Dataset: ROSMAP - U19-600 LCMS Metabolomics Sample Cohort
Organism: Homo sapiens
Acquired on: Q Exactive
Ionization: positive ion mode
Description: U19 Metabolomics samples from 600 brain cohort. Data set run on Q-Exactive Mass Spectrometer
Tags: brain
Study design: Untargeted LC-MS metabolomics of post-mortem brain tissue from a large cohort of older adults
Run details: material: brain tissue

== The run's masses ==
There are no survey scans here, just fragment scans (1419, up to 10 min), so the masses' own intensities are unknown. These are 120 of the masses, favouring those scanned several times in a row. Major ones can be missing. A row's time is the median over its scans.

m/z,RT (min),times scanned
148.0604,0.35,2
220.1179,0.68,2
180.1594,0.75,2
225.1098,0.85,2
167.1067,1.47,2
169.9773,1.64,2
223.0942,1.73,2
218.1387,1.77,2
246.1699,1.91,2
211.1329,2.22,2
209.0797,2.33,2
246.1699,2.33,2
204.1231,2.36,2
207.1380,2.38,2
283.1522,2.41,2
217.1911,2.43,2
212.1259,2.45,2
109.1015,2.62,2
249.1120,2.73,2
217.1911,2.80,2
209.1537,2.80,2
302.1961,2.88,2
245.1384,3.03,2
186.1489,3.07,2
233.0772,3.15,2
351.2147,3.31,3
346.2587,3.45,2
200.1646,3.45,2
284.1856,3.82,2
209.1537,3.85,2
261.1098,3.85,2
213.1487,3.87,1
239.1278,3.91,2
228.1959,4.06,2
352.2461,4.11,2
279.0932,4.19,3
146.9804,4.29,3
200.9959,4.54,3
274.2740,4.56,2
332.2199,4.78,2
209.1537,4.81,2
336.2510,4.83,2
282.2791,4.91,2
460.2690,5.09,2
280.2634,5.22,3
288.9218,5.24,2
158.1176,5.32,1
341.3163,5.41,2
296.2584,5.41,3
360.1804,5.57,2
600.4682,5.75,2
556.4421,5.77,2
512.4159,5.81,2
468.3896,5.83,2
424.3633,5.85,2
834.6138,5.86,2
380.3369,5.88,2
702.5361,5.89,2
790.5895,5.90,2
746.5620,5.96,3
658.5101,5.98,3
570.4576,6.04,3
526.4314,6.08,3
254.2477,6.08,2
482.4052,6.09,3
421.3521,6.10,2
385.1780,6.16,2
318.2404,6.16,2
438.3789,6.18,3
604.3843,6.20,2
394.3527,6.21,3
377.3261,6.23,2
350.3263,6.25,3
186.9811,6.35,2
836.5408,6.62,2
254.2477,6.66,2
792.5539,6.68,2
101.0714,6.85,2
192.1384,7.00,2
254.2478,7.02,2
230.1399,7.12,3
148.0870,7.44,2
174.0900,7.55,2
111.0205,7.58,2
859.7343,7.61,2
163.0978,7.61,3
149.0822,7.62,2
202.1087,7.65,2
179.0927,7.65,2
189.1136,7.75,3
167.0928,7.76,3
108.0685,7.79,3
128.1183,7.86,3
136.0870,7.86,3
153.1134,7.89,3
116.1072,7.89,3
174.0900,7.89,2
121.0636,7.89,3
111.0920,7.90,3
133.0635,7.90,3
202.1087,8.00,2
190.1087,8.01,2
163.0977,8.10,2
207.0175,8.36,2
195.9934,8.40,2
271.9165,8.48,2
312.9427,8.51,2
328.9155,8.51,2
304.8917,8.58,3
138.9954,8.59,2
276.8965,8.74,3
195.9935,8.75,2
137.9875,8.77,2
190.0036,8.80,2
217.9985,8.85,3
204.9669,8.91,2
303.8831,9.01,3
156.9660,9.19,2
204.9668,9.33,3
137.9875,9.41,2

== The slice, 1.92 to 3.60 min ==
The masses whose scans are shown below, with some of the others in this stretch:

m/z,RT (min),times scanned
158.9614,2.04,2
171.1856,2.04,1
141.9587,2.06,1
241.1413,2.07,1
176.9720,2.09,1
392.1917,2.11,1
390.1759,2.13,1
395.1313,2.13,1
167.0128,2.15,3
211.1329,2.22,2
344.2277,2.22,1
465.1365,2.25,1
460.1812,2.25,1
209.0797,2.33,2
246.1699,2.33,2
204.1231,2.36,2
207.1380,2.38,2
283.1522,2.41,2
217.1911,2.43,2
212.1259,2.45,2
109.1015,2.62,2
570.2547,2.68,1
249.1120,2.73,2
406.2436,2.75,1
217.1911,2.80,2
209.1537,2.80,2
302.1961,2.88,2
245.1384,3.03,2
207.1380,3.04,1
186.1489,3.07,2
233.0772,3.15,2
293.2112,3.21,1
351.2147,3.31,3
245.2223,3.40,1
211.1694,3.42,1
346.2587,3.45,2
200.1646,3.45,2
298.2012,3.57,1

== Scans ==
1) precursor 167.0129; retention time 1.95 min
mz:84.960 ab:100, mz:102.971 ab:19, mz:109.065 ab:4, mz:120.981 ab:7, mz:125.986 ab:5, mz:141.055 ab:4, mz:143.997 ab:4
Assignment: Reads as inorganic or metal-containing ion.

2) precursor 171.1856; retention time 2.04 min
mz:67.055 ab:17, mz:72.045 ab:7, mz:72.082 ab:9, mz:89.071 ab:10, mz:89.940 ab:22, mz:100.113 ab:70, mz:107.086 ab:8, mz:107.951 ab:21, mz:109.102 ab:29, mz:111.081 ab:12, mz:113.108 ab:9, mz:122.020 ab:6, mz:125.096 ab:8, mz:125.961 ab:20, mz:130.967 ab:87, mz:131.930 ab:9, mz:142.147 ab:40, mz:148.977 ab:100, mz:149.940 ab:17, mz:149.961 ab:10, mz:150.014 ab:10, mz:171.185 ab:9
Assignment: Ion formula C10H23N2+; adduct and structure open. A better scan would help confirm this. Some main peaks are unassigned, so the spectrum may be mixed.

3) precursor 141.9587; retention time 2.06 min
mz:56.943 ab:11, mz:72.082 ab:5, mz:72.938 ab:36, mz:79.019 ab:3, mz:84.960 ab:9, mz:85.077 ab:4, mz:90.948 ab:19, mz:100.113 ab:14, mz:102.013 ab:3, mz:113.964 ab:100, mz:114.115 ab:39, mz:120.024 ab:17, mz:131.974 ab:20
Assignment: Reads as inorganic or metal-containing ion.

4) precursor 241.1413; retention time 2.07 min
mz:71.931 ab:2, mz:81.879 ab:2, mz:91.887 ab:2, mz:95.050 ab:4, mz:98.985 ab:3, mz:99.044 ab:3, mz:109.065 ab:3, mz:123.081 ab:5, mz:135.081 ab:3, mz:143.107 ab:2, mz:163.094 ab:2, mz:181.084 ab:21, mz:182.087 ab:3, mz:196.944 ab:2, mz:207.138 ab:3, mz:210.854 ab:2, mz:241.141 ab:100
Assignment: Tentative composition C11H22NaO4+.
Possible structures for C11H22O4 [M+Na]+ (probability): 5% 4-methoxy-2,4-dimethyl-6-propan-2-yloxyoxan-3-ol, COC1(C)CC(OC(C)C)OC(C)C1O | 5% 2-(hydroxymethyl)-4,5-dimethyl-6-propan-2-yloxyoxan-3-ol, CC(C)OC1OC(CO)C(O)C(C)C1C | 90% other
Peak assignments: m/z 95.050 C6H7O+ | m/z 99.044 C5H7O2+ | m/z 109.065 C7H9O+ | m/z 123.081 C8H11O+ | m/z 135.081 C9H11O+ | m/z 143.107 C8H15O2+ (C3H7NaO2 lost) | m/z 181.084 C8H14NaO3+ (C3H8O lost) | m/z 241.141 C11H22NaO4+ (precursor)

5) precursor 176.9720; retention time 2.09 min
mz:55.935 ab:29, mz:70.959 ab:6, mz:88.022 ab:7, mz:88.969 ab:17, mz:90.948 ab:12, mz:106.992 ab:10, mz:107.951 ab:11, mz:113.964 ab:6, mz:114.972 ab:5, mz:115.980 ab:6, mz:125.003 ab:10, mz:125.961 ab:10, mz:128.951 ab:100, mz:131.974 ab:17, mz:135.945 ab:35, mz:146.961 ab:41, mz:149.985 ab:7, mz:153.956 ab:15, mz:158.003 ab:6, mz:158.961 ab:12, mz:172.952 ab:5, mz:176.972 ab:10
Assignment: Reads as inorganic or metal-containing ion.

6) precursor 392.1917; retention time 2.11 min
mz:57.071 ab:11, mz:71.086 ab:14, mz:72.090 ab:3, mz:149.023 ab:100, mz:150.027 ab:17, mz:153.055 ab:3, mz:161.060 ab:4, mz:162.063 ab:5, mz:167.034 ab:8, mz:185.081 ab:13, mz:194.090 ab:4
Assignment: Tentative composition C17H30NO9+.
Peak assignments: m/z 57.071 C4H9+ | m/z 71.086 C5H11+ | m/z 149.023 C8H5O3+ | m/z 161.060 C10H9O2+ | m/z 167.034 C8H7O4+ | m/z 185.081 C9H13O4+

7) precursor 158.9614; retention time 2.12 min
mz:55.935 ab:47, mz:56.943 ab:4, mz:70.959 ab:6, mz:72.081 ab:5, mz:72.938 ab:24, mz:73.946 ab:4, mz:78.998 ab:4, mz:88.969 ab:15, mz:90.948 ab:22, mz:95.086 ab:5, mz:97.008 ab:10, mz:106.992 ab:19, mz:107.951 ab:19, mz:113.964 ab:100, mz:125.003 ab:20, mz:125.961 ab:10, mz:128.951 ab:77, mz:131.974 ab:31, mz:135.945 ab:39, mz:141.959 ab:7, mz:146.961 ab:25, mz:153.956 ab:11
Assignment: Reads as salt cluster ion.

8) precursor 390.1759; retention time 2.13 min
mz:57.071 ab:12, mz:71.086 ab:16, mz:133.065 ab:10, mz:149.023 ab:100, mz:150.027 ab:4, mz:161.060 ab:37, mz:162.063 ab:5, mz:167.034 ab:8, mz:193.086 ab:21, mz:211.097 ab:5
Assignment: [M+NH4]+ of C17H24O9; a weak lead is Syringin, COc1cc(C=CCO)cc(OC)c1OC1OC(CO)C(O)C(O)C1O or something close to it.
Peak assignments: m/z 57.071 C4H9+ | m/z 71.086 C5H11+ | m/z 133.065 C9H9O+ | m/z 149.023 C8H5O3+ | m/z 161.060 C10H9O2+ | m/z 167.034 C8H7O4+ | m/z 193.086 C11H13O3+ | m/z 211.097 C11H15O4+

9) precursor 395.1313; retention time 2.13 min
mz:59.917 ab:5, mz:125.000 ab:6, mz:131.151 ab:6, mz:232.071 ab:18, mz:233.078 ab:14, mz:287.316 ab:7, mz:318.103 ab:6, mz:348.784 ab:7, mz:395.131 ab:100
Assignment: Appears at about the same time as scan 8, and the two masses fit one molecule, C17H24O9, as [M+NH4]+ there and [M+Na]+ here. [M+Na]+ of C17H24O9; a weak lead is Syringin, COc1cc(C=CCO)cc(OC)c1OC1OC(CO)C(O)C(O)C1O or something close to it.
Possible structures for C17H24O9 [M+Na]+ (probability): 35% Syringin, COc1cc(C=CCO)cc(OC)c1OC1OC(CO)C(O)C(O)C1O | 65% other
Peak assignments: m/z 232.071 C11H13NaO4+• | m/z 233.078 C11H14NaO4+ | m/z 395.131 C17H24NaO9+ (precursor)

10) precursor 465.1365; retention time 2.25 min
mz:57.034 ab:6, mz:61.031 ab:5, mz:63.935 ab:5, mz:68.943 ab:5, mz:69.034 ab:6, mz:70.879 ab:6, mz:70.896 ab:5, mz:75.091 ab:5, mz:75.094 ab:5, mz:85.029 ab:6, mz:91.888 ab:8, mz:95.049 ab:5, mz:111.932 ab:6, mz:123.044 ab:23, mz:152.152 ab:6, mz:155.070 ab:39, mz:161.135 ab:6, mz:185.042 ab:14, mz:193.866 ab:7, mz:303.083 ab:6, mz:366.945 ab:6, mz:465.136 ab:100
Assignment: Ion C20H26NaO11+, likely [M+Na]+ of C20H26O11; structure open. Another ion of the same compound would help confirm this.
Peak assignments: m/z 57.034 C3H5O+ | m/z 69.034 C4H5O+ | m/z 85.029 C4H5O2+ | m/z 95.049 C6H7O+ | m/z 123.044 C7H7O2+ | m/z 155.070 C8H11O3+ | m/z 185.042 C6H10NaO5+ | m/z 465.136 C20H26NaO11+ (precursor)

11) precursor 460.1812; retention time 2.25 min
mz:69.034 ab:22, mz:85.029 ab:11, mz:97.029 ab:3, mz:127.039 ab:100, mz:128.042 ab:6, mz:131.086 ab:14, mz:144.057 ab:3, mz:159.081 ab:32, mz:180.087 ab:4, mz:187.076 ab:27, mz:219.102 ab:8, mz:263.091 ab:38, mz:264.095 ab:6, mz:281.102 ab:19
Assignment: Elutes with scan 10, and the two masses fit one molecule, C20H26O11, as [M+Na]+ there and [M+NH4]+ here. The ion is then C20H30NO11+.
Peak assignments: m/z 69.034 C4H5O+ | m/z 85.029 C4H5O2+ | m/z 127.039 C6H7O3+ | m/z 131.086 C10H11+ | m/z 159.081 C11H11O+ | m/z 187.076 C12H11O2+ | m/z 219.102 C13H15O3+ | m/z 263.091 C14H15O5+ | m/z 281.102 C14H17O6+

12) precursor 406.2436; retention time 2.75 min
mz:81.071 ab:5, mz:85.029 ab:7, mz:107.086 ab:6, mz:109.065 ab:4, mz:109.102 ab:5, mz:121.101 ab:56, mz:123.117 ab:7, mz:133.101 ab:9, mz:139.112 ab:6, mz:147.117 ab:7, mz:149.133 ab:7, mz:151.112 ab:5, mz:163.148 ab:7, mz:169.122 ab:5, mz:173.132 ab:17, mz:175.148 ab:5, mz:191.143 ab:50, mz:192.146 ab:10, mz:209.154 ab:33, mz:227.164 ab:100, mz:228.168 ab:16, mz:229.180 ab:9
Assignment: Ion C19H36NO8+, likely [M+NH4]+ of C19H32O8; structure open.
Peak assignments: m/z 81.071 C6H9+ | m/z 85.029 C4H5O2+ | m/z 107.086 C8H11+ | m/z 109.065 C7H9O+ | m/z 109.102 C8H13+ | m/z 121.101 C9H13+ | m/z 123.117 C9H15+ | m/z 133.101 C10H13+ | m/z 139.112 C9H15O+ | m/z 147.117 C11H15+ | m/z 149.133 C11H17+ | m/z 151.112 C10H15O+ | m/z 163.148 C12H19+ | m/z 169.122 C10H17O2+ | m/z 173.132 C13H17+ | m/z 175.148 C13H19+ | m/z 191.143 C13H19O+ | m/z 209.154 C13H21O2+ | m/z 227.164 C13H23O3+ | m/z 229.180 C13H25O3+

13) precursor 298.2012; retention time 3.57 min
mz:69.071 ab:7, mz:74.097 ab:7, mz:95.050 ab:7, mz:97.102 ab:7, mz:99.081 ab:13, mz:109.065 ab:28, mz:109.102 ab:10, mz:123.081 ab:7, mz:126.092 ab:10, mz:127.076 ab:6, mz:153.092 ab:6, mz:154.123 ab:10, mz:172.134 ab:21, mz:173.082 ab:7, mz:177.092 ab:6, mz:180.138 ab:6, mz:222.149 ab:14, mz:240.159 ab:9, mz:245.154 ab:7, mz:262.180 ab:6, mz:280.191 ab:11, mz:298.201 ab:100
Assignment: Ion formula C16H28NO4+; adduct and structure open.
Peak assignments: m/z 69.071 C5H9+ | m/z 74.097 C4H12N+ | m/z 95.050 C6H7O+ | m/z 97.102 C7H13+ | m/z 99.081 C6H11O+ | m/z 109.065 C7H9O+ | m/z 109.102 C8H13+ | m/z 123.081 C8H11O+ | m/z 126.092 C7H12NO+ | m/z 127.076 C7H11O2+ | m/z 153.092 C9H13O2+ | m/z 154.123 C9H16NO+ | m/z 172.134 C9H18NO2+ | m/z 173.082 C8H13O4+ | m/z 180.138 C11H18NO+ | m/z 222.149 C13H20NO2+ (C3H8O2 lost) | m/z 245.154 C16H21O2+ (2 H2O + NH3 lost) | m/z 262.180 C16H24NO2+ (2 H2O lost) | m/z 280.191 C16H26NO3+ (H2O lost) | m/z 298.201 C16H28NO4+ (precursor)

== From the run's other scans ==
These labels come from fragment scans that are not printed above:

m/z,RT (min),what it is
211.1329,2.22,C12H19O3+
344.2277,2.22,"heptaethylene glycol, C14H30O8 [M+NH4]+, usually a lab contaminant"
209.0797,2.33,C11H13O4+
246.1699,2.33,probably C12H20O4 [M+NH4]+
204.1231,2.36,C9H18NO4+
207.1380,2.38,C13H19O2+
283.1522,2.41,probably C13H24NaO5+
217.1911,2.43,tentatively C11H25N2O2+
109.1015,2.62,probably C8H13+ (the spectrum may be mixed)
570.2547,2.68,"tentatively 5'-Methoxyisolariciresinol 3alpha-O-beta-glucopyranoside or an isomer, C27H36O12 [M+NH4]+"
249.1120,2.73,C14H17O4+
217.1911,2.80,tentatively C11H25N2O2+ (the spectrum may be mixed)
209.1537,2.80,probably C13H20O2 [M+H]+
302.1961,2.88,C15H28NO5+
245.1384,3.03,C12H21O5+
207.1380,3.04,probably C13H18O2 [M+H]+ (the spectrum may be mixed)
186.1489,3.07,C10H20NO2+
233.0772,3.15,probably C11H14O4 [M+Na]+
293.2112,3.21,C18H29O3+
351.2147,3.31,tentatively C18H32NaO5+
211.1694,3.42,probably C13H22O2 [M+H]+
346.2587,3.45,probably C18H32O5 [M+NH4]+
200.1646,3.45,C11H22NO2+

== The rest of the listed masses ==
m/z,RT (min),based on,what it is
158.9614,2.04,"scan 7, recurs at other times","probably a salt cluster ion (perhaps background, or a peak's tail)"
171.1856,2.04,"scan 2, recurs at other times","probably C10H23N2+ (the spectrum may be mixed) (perhaps background, or a peak's tail)"
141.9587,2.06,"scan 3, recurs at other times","probably an inorganic or metal-containing ion (perhaps background, or a peak's tail)"
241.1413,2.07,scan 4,tentatively C11H22NaO4+
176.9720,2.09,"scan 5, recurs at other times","probably an inorganic or metal-containing ion (perhaps background, or a peak's tail)"
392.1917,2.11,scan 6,tentatively C17H30NO9+
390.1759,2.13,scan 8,"tentatively Syringin or an isomer, C17H24O9 [M+NH4]+"
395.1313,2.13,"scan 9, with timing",probably [M+Na]+ of the molecule that gives 390.1759 (tentatively Syringin or an isomer)
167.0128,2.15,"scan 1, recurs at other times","probably an inorganic or metal-containing ion (perhaps background, or a peak's tail)"
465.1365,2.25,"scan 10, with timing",probably [M+Na]+ of the molecule that gives 460.1812 (C20H26O11)
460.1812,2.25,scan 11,probably C20H26O11 [M+NH4]+
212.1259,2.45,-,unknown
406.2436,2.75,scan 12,probably C19H32O8 [M+NH4]+
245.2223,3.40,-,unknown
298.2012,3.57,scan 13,C16H28NO4+

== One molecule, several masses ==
- At 2.13 min, 2 masses probably come from one molecule, tentatively Syringin or an isomer (C17H24O9): 390.1759 [M+NH4]+ and 395.1313 [M+Na]+.
- At 2.25 min, 2 masses probably come from one molecule, C20H26O11: 460.1812 [M+NH4]+ and 465.1365 [M+Na]+.